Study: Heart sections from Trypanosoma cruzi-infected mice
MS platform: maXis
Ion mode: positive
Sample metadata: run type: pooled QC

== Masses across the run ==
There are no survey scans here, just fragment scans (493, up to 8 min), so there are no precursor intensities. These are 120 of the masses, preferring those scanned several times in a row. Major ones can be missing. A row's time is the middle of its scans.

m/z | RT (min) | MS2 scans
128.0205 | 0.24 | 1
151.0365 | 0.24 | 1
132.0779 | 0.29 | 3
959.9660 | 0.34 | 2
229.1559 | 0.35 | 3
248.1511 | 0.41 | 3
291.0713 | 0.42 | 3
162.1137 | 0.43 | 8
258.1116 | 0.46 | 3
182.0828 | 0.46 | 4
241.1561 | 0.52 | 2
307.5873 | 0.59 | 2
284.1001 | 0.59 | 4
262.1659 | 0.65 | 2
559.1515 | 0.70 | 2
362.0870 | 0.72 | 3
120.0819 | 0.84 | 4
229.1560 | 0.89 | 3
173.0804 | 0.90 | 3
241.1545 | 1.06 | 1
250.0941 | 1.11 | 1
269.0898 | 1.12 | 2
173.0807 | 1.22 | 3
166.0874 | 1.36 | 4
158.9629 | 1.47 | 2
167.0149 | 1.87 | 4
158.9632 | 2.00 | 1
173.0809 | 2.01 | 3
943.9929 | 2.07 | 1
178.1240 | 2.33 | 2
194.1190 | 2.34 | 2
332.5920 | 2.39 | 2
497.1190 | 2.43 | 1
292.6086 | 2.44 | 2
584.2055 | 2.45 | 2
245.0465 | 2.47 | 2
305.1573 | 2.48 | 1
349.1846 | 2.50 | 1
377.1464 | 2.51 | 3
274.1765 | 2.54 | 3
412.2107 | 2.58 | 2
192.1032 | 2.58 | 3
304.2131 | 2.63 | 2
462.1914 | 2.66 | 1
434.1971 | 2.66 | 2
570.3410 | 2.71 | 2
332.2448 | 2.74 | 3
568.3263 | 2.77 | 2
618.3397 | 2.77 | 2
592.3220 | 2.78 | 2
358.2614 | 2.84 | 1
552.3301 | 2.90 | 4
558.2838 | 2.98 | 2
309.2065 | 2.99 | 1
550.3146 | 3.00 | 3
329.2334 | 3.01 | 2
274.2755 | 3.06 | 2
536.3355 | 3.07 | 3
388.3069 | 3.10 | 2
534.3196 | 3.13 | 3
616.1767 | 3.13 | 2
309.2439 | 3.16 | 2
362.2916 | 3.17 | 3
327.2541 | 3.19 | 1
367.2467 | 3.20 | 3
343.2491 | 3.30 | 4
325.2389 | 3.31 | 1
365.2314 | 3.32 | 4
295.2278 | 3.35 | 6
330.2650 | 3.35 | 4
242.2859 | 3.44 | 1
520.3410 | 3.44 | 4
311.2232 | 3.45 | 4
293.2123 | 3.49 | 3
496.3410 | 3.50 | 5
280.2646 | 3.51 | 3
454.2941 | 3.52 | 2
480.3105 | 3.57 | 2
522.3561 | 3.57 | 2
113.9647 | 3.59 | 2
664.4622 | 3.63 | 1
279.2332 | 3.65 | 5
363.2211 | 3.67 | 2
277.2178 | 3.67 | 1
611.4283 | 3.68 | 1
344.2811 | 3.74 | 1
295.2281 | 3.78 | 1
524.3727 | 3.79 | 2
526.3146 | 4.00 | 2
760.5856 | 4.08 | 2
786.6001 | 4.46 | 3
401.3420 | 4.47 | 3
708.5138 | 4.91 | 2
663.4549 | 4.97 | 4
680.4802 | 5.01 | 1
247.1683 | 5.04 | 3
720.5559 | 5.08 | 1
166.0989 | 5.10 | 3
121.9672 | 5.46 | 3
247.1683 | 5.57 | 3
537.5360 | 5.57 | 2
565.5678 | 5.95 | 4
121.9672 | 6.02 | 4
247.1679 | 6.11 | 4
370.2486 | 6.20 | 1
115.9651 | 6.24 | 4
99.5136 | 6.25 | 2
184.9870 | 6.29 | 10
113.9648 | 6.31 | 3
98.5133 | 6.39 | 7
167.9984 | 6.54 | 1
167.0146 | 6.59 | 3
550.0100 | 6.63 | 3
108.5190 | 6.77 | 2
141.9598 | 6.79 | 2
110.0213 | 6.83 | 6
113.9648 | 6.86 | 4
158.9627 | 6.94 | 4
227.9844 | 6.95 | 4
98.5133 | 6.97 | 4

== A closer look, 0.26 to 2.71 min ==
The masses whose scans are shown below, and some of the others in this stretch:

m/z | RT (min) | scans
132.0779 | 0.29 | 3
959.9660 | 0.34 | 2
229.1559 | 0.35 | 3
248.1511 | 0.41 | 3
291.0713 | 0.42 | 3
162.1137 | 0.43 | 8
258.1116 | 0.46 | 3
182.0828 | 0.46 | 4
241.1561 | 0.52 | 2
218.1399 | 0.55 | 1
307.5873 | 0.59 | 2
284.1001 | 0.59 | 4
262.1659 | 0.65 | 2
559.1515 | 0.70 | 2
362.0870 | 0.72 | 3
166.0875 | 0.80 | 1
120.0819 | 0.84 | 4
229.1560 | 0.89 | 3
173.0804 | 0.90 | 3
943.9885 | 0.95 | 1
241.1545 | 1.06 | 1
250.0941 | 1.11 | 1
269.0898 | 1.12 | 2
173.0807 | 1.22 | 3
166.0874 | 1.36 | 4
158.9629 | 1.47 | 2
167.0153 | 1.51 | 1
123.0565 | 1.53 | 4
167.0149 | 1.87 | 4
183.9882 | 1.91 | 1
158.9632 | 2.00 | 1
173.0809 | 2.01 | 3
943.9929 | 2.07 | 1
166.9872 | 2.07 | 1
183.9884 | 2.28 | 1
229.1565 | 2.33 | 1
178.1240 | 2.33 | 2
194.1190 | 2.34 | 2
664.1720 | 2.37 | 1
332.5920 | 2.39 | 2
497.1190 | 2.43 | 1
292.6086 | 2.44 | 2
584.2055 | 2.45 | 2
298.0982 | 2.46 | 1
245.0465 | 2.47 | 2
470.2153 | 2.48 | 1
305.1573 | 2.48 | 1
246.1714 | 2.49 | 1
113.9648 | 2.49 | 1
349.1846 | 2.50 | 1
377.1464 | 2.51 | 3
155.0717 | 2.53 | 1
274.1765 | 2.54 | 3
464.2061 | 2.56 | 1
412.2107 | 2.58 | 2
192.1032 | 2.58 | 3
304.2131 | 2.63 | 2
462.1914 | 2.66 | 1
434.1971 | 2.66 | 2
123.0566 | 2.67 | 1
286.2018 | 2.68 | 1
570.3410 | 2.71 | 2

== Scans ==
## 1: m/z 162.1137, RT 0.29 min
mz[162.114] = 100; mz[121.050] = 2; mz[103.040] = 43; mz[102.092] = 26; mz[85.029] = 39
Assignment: Composition C7H16NO3+; not identified further. Likely class: Organonitrogen compounds.
Peak assignments: 85.029 C4H5O2+; 102.092 C5H12NO+ (loss of C2H4O2); 103.040 C4H7O3+ (loss of C3H9N); 162.114 C7H16NO3+ precursor

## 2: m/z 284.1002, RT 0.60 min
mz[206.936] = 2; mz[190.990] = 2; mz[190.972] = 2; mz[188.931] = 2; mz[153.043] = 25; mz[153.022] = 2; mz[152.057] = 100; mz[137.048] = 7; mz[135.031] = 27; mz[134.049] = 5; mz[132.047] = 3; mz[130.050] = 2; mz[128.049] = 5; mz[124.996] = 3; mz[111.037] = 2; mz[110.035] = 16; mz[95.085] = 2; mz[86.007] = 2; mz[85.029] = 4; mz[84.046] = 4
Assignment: Ion C10H14N5O5+, likely [M+H]+ of C10H13N5O5; structure open. Likely class: Purine nucleosides.
Possible structures for C10H13N5O5 [M+H]+ (probability): 0.41 Guanosine, Nc1nc2c(ncn2C2OC(CO)C(O)C2O)c(=O)[nH]1; 0.59 not listed
Peak assignments: 84.046 C4H6NO+; 85.029 C4H5O2+ (loss of C6H9N5O3); 110.035 C4H4N3O+ (loss of C6H10N2O4); 153.043 C5H5N4O2+ (loss of C5H9NO3)

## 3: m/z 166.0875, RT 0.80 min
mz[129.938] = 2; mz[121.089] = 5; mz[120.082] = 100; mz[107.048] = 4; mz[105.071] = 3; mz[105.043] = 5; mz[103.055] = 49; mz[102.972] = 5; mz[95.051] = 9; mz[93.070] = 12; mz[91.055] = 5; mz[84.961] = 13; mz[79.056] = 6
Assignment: [M+H]+ of C9H11NO2: Phenylalanine, NC(Cc1ccccc1)C(=O)O. Likely class: Carboxylic acids and derivatives.
Possible structures for C9H11NO2 [M+H]+ (probability): 0.94 Phenylalanine, NC(Cc1ccccc1)C(=O)O; 0.06 not listed
Peak assignments: 79.056 C6H7+ (loss of C3H5NO2); 91.055 C7H7+ benzyl/tropylium; 93.070 C7H9+ (loss of C2H3NO2); 95.051 C6H7O+ (loss of C3H5NO); 103.055 C8H7+ (loss of CH5NO2); 107.048 C7H7O+ (loss of C2H5NO); 120.082 C8H10N+ phenylalanine immonium

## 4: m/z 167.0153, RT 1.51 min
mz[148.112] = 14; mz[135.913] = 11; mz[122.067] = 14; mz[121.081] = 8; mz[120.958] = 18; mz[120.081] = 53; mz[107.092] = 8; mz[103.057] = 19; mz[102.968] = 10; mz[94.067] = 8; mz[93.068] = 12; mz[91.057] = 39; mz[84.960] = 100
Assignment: Likely inorganic or metal-containing ion. A better scan would help confirm this.

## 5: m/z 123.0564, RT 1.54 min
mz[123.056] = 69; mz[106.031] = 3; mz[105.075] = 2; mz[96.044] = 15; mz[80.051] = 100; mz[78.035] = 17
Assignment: Tentatively Nicotinamide, NC(=O)c1cccnc1 (C6H6N2O, [M+H]+). A better scan would help confirm this.
Possible structures for C6H6N2O [M+H]+ (probability): 0.67 Nicotinamide, NC(=O)c1cccnc1; 0.33 not listed
Peak assignments: 78.035 C5H4N+ (loss of CH3NO); 80.051 C5H6N+ (loss of HNCO); 96.044 C5H6NO+ (loss of HCN); 123.056 C6H7N2O+ precursor

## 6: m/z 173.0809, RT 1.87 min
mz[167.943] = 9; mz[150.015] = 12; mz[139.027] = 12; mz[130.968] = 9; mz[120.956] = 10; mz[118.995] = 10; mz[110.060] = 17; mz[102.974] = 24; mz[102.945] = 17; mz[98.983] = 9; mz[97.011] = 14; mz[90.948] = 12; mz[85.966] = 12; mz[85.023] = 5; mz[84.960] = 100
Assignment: Ion formula probably C8H13O4+. This ion alone may not settle the call. Much of the strong signal is not assigned to this ion.

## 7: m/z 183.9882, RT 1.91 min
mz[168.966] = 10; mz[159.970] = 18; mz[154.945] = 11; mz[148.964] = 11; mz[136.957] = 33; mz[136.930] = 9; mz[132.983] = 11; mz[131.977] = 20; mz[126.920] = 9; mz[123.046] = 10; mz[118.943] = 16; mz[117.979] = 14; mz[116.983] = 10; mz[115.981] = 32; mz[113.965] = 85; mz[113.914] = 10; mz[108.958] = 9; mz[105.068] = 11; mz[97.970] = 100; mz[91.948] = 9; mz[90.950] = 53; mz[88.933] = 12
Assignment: Likely inorganic or metal-containing ion. A better scan would help confirm this.

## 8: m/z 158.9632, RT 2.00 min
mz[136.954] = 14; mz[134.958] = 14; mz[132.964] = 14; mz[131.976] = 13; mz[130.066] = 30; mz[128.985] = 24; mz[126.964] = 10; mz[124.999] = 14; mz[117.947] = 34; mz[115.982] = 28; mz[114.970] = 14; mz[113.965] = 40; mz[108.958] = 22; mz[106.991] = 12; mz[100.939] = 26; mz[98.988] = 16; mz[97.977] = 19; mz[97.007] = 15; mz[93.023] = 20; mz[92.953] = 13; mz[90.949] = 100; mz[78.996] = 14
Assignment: Likely salt cluster ion. A better scan would help confirm this.

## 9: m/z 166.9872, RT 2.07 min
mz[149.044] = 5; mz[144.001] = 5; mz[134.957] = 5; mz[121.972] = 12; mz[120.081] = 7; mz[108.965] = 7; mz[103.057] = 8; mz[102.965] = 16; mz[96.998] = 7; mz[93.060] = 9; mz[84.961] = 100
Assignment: Likely inorganic or metal-containing ion. A better scan would help confirm this.

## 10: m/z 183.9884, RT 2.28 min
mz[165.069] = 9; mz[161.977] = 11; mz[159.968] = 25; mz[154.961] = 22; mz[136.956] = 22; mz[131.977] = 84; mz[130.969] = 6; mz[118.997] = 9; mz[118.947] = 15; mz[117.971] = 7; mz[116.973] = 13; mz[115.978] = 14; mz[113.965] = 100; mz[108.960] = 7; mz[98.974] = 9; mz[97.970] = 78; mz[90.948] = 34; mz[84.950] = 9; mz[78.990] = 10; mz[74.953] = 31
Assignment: Likely inorganic or metal-containing ion.

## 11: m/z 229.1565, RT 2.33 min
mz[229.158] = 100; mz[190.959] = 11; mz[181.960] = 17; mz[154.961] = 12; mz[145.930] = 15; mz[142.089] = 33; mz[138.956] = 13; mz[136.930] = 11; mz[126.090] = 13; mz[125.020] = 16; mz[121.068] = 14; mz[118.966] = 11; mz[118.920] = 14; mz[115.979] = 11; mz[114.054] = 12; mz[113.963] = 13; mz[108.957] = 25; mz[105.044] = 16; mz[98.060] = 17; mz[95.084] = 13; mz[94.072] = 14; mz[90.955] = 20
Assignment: Ion formula probably C11H21N2O3+. A better scan would help confirm this. Much of the strong signal is not assigned to this ion.

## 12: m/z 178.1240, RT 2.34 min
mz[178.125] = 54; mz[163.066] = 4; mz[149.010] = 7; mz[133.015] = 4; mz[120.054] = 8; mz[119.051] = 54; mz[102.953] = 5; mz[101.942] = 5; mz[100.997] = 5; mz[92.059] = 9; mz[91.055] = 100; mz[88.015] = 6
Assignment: Ion formula probably C11H16NO+. A better scan would help confirm this.
Peak assignments: 91.055 C7H7+ (loss of C4H9NO); 119.051 C8H7O+ (loss of C3H9N); 178.125 C11H16NO+ precursor

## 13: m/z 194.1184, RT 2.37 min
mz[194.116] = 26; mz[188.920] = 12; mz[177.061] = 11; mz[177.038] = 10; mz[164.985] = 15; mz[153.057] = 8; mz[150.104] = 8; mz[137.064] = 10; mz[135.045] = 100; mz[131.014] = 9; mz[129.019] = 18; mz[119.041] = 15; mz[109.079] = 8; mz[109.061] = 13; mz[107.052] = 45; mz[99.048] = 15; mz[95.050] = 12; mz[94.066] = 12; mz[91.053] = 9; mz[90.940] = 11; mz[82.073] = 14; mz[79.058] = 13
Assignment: Ion C11H16NO2+, likely [M+H]+ of C11H15NO2; structure open.
Peak assignments: 91.053 C7H7+ (loss of C4H9NO2); 94.066 C6H8N+ (loss of C5H8O2); 95.050 C6H7O+ (loss of C5H9NO); 107.052 C7H7O+ (loss of C4H9NO); 135.045 C8H7O2+ (loss of C3H9N)

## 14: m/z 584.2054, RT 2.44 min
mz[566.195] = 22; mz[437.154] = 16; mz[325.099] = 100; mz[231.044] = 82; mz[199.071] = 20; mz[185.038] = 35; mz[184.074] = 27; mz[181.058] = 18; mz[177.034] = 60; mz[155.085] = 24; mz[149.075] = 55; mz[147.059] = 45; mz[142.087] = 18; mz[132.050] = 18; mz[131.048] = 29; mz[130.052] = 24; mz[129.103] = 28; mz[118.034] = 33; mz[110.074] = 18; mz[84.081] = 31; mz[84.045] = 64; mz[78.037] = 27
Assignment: Ion C21H38N5O10S2+, likely [M+H]+ of C21H37N5O10S2; structure open. A better scan would help confirm this.
Possible structures for C21H37N5O10S2 [M+H]+ (probability): 0.14 CC(C)(CO)C(O)C(=O)NCCC(=O)NCCSSCC(NC(=O)CCC(N)C(=O)O)C(=O)NCC(=O)O (in silico); 0.86 not listed
Peak assignments: 78.037 C2H8NS+; 84.045 C4H6NO+; 84.081 C5H10N+; 118.034 C4H8NOS+; 129.103 C6H13N2O+; 130.052 C5H8NO3+; 131.048 C4H7N2O3+; 132.050 C5H10NOS+; 142.087 C7H12NO2+; 147.059 C5H11N2OS+; 149.075 C5H13N2OS+; 155.085 C12H11+; 566.195 C21H36N5O9S2+ (loss of H2O)

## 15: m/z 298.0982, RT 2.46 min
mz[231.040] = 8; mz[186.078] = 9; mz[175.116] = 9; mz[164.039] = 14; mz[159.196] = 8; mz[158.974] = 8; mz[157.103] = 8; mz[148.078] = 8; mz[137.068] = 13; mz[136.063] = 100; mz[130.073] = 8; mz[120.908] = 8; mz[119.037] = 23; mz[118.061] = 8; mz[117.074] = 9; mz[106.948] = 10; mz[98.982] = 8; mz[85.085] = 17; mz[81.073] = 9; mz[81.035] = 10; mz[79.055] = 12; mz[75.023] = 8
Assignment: Tentatively 5'-methylthioadenosine, CSCC1OC(n2cnc3c(N)ncnc32)C(O)C1O or a related isomer (C11H15N5O3S, [M+H]+). A better scan would help confirm this.
Possible structures for C11H15N5O3S [M+H]+ (probability): 0.35 5'-methylthioadenosine, CSCC1OC(n2cnc3c(N)ncnc32)C(O)C1O; 0.65 not listed
Peak assignments: 79.055 C6H7+; 81.035 C5H5O+; 117.074 C6H13S+ (loss of C5H3N5O3); 118.061 C3H8N3O2+ (loss of C8H8N2OS); 136.063 C5H6N5+ (loss of C6H10O3S); 148.078 C9H10NO+ (loss of C2H6N4O2S); 164.039 C5H10NO3S+ (loss of C6H6N4); 186.078 C9H8N5+

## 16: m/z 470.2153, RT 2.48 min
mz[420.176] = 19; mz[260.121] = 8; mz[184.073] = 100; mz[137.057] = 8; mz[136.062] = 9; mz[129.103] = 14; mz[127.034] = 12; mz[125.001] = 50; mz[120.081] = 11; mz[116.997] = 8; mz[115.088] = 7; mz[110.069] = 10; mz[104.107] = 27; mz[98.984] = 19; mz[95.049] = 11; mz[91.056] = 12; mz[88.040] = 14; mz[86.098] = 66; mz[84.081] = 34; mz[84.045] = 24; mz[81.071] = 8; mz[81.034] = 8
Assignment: Tentatively the lipid PC 11:1;O2 (C19H36NO10P, [M+H]+).
Peak assignments: 81.034 C5H5O+; 81.071 C6H9+; 84.045 C4H6NO+; 84.081 C5H10N+; 86.098 C5H12N+; 88.040 C3H6NO2+; 91.056 C7H7+; 95.049 C6H7O+; 98.984 H4O4P+; 104.107 C5H14NO+; 120.081 C8H10N+; 125.001 C2H6O4P+; 136.062 C4H10NO4+; 184.073 C5H15NO4P+

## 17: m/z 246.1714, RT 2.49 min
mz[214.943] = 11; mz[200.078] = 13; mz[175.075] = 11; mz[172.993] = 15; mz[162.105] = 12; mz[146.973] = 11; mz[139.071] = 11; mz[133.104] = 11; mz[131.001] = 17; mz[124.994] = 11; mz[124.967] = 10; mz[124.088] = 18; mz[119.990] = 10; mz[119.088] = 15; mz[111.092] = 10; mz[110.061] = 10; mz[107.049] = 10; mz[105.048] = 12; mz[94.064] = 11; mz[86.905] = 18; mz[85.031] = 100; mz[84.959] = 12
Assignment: Composition C12H24NO4+; not identified further. A better scan would help confirm this. Much of the strong signal is not assigned to this ion.

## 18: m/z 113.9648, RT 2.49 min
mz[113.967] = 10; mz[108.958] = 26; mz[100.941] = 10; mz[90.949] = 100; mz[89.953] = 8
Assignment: Likely iron adduct ion: FeC2H4NO+. A better scan would help confirm this.

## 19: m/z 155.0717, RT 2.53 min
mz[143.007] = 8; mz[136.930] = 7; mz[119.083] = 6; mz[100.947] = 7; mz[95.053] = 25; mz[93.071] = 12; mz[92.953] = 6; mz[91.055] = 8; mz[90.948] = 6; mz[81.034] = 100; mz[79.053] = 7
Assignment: Ion formula probably C8H11O3+. A better scan would help confirm this.
Peak assignments: 81.034 C5H5O+ (loss of C3H6O2); 91.055 C7H7+ (loss of CH2O2 + H2O); 93.071 C7H9+ (loss of CH2O3)

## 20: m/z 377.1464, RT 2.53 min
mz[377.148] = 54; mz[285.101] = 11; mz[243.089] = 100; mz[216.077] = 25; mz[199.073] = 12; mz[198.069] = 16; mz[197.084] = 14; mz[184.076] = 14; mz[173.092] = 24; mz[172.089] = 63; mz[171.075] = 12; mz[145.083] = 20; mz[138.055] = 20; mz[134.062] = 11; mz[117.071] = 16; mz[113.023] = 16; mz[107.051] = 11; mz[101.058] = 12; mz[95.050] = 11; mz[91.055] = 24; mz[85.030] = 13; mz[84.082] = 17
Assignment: Tentatively Riboflavin, Cc1cc2nc3c(=O)[nH]c(=O)nc-3n(CC(O)C(O)C(O)CO)c2cc1C (C17H20N4O6, [M+H]+). Likely class: Pteridines and derivatives.
Possible structures for C17H20N4O6 [M+H]+ (probability): 0.56 Riboflavin, Cc1cc2nc3c(=O)[nH]c(=O)nc-3n(CC(O)C(O)C(O)CO)c2cc1C; 0.10 Cc1ccc2c(nc3c(=O)[nH]c(=O)nc-3n2CC(O)C(O)C(O)CO)c1C; 0.34 not listed
Peak assignments: 84.082 C5H10N+; 85.030 C4H5O2+; 91.055 C7H7+; 95.050 C6H7O+; 107.051 C7H7O+; 113.023 C5H5O3+; 117.071 C9H9+; 134.062 C8H8NO+; 138.055 C7H8NO2+; 172.089 C10H10N3+; 184.076 C12H10NO+ (loss of C5H11N3O5); 197.084 C11H9N4+ (loss of C6H12O6); 199.073 C8H11N2O4+ (loss of C9H10N2O2); 216.077 C11H10N3O2+ (loss of C6H11NO4); 285.101 C14H13N4O3+ (loss of C3H8O3)

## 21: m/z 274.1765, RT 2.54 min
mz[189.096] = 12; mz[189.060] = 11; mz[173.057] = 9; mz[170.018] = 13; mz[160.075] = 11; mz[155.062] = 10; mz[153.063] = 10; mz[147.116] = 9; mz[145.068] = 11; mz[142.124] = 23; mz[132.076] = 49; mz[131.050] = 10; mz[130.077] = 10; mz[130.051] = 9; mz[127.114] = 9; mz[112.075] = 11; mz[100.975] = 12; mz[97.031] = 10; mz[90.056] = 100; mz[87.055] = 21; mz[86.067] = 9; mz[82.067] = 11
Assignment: Ion formula probably C12H24N3O4+. Likely class: Carboxylic acids and derivatives. A better scan would help confirm this.
Peak assignments: 82.067 C5H8N+ (loss of C7H16N2O4); 87.055 C3H7N2O+ (loss of C9H17NO3); 90.056 C3H8NO2+ (loss of C9H16N2O2); 127.114 C8H15O+ (loss of C4H9N3O3); 130.051 C5H8NO3+ (loss of C7H16N2O); 131.050 C9H7O+; 132.076 C4H10N3O2+ (loss of C8H14O2); 142.124 C8H16NO+ (loss of C4H8N2O3); 145.068 C10H9O+; 147.116 C11H15+; 173.057 C6H9N2O4+ (loss of C6H15N)

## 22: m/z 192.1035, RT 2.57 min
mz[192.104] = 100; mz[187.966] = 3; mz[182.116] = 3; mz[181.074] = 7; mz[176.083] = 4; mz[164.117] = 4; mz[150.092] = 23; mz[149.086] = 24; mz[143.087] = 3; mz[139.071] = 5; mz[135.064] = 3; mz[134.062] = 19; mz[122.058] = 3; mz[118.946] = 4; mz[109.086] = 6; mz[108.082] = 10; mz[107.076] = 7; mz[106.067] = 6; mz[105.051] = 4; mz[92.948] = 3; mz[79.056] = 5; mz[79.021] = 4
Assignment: Ion formula probably C11H14NO2+. A better scan would help confirm this.
Peak assignments: 79.056 C6H7+ (loss of C5H7NO2); 106.067 C7H8N+ (loss of C4H6O2); 108.082 C7H10N+ (loss of C4H4O2); 134.062 C8H8NO+ (loss of C3H6O); 150.092 C9H12NO+ (loss of C2H2O); 192.104 C11H14NO2+ precursor

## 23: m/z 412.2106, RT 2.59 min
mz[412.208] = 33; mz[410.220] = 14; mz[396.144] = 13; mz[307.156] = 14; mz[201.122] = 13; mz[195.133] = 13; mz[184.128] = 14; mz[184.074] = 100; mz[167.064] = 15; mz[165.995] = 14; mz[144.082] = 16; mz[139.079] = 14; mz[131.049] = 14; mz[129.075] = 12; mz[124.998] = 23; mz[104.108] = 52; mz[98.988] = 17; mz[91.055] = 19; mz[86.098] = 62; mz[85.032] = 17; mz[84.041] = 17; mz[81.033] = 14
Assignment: Tentatively the lipid LPC 9:1;O (C17H34NO8P, [M+H]+). A better scan would help confirm this.
Peak assignments: 81.033 C5H5O+; 86.098 C5H12N+; 91.055 C7H7+; 104.108 C5H14NO+; 131.049 C9H7O+; 144.082 C10H10N+; 184.074 C5H15NO4P+; 307.156 C17H23O5+; 412.208 C17H35NO8P+ precursor

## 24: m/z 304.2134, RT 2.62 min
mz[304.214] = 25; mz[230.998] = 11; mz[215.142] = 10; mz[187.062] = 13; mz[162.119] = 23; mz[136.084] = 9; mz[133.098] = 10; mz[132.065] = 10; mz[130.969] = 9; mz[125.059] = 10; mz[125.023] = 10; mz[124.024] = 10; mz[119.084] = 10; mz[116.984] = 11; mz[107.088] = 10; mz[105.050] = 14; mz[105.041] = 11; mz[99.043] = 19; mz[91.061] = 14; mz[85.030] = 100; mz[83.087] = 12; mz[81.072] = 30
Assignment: Ion formula probably C15H30NO5+. A better scan would help confirm this.
Peak assignments: 81.072 C6H9+; 83.087 C6H11+; 85.030 C4H5O2+; 99.043 C5H7O2+; 116.984 C3HO5+; 124.024 C2H6NO5+ (loss of C13H24); 125.023 C6H5O3+; 132.065 C5H10NO3+ (loss of C10H20O2); 304.214 C15H30NO5+ precursor

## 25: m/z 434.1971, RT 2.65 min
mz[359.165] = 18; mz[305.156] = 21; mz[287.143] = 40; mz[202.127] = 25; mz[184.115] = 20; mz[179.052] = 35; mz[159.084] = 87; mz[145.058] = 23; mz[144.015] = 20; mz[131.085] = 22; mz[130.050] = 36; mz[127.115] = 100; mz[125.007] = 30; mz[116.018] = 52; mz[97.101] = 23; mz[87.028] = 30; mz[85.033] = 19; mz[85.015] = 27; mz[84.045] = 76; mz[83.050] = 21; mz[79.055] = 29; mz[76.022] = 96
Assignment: Ion C18H32N3O7S+, likely [M+H]+ of C18H31N3O7S; structure open. Likely class: Carboxylic acids and derivatives.
Possible structures for C18H31N3O7S [M+H]+ (probability): 0.15 CCCCCC(=O)CCSCC(NC(=O)CCC(N)C(=O)O)C(=O)NCC(=O)O (in silico); 0.11 CCCCCC(CC=O)SCC(NC(=O)CCC(N)C(=O)O)C(=O)NCC(=O)O; 0.74 not listed
Peak assignments: 76.022 C2H6NS+; 79.055 C6H7+; 83.050 C5H7O+; 84.045 C4H6NO+; 87.028 C4H7S+; 97.101 C7H13+; 116.018 C4H6NOS+; 125.007 C6H5OS+; 130.050 C5H8NO3+; 131.085 C10H11+; 202.127 C10H20NOS+; 305.156 C13H25N2O4S+ (loss of C5H7NO3); 359.165 C16H27N2O5S+ (loss of C2H5NO2)

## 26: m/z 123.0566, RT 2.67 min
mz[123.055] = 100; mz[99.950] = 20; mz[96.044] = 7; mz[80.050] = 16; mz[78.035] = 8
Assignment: Ion C6H7N2O+, likely [M+H]+ of C6H6N2O; structure open.
Possible structures for C6H6N2O [M+H]+ (probability): 0.48 Nicotinamide, NC(=O)c1cccnc1; 0.18 Isonicotinamide, NC(=O)c1ccncc1; 0.34 not listed
Peak assignments: 78.035 C5H4N+ (loss of CH3NO); 80.050 C5H6N+ (loss of HNCO); 96.044 C5H6NO+ (loss of HCN); 123.055 C6H7N2O+ precursor

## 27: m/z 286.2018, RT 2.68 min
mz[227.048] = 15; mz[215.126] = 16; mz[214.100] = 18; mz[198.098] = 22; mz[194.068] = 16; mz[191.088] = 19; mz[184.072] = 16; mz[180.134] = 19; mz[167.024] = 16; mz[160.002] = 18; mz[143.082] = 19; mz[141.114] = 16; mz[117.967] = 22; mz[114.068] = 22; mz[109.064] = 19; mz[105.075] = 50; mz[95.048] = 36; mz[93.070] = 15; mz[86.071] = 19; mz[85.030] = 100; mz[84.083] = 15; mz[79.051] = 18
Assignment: Ion formula probably C15H28NO4+. Much of the strong signal is not assigned to this ion.

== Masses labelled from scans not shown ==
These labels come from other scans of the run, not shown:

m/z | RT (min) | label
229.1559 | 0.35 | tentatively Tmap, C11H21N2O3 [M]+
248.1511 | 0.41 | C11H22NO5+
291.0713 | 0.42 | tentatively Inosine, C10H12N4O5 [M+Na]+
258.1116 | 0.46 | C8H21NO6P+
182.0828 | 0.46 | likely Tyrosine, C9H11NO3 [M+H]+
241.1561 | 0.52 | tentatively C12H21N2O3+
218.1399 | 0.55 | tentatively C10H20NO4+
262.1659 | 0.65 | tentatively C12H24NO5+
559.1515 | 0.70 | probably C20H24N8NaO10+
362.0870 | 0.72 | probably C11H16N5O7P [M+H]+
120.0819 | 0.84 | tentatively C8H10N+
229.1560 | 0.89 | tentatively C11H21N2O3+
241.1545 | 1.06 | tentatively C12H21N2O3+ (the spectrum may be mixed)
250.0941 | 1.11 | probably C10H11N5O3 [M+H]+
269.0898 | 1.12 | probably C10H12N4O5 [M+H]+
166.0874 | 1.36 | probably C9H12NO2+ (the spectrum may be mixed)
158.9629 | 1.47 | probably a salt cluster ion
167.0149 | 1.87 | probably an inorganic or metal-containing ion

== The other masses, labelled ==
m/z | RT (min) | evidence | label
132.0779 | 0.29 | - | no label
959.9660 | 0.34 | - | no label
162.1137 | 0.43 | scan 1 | C7H16NO3+
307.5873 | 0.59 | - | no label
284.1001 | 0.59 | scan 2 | probably C10H13N5O5 [M+H]+
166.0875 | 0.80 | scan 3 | Phenylalanine, C9H11NO2 [M+H]+
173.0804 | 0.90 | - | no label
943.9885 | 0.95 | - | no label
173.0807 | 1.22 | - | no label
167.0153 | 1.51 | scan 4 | probably an inorganic or metal-containing ion
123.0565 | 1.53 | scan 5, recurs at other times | tentatively Nicotinamide, C6H6N2O [M+H]+ (perhaps background, or a peak's tail)
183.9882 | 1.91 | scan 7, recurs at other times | probably an inorganic or metal-containing ion (perhaps background, or a peak's tail)
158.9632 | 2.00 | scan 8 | probably a salt cluster ion
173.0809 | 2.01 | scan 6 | tentatively C8H13O4+ (the spectrum may be mixed)
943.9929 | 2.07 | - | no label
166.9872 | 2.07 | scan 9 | probably an inorganic or metal-containing ion
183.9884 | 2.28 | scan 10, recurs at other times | probably an inorganic or metal-containing ion (perhaps background, or a peak's tail)
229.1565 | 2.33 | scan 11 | tentatively C11H21N2O3+ (the spectrum may be mixed)
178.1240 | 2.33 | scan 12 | tentatively C11H16NO+
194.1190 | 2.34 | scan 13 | probably C11H15NO2 [M+H]+
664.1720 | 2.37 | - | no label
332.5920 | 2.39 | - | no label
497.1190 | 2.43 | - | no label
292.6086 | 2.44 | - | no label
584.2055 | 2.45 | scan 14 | probably C21H37N5O10S2 [M+H]+
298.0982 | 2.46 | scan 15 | tentatively 5'-methylthioadenosine or an isomer, C11H15N5O3S [M+H]+
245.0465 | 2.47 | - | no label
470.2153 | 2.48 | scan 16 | tentatively PC 11:1;O2, C19H36NO10P [M+H]+
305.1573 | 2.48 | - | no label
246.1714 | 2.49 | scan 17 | probably C12H24NO4+ (the spectrum may be mixed)
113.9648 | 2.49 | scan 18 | probably an iron adduct ion
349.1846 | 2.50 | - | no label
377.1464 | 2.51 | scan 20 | tentatively Riboflavin, C17H20N4O6 [M+H]+
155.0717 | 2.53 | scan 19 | tentatively C8H11O3+
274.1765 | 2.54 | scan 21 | tentatively C12H24N3O4+
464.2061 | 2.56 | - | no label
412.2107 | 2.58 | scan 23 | tentatively LPC 9:1;O, C17H34NO8P [M+H]+
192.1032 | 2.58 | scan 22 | tentatively C11H14NO2+
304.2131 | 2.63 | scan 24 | tentatively C15H30NO5+
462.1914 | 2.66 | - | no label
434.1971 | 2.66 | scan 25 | probably C18H31N3O7S [M+H]+
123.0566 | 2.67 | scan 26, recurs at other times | probably C6H6N2O [M+H]+ (perhaps background, or a peak's tail)
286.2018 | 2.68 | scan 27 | tentatively C15H28NO4+ (the spectrum may be mixed)
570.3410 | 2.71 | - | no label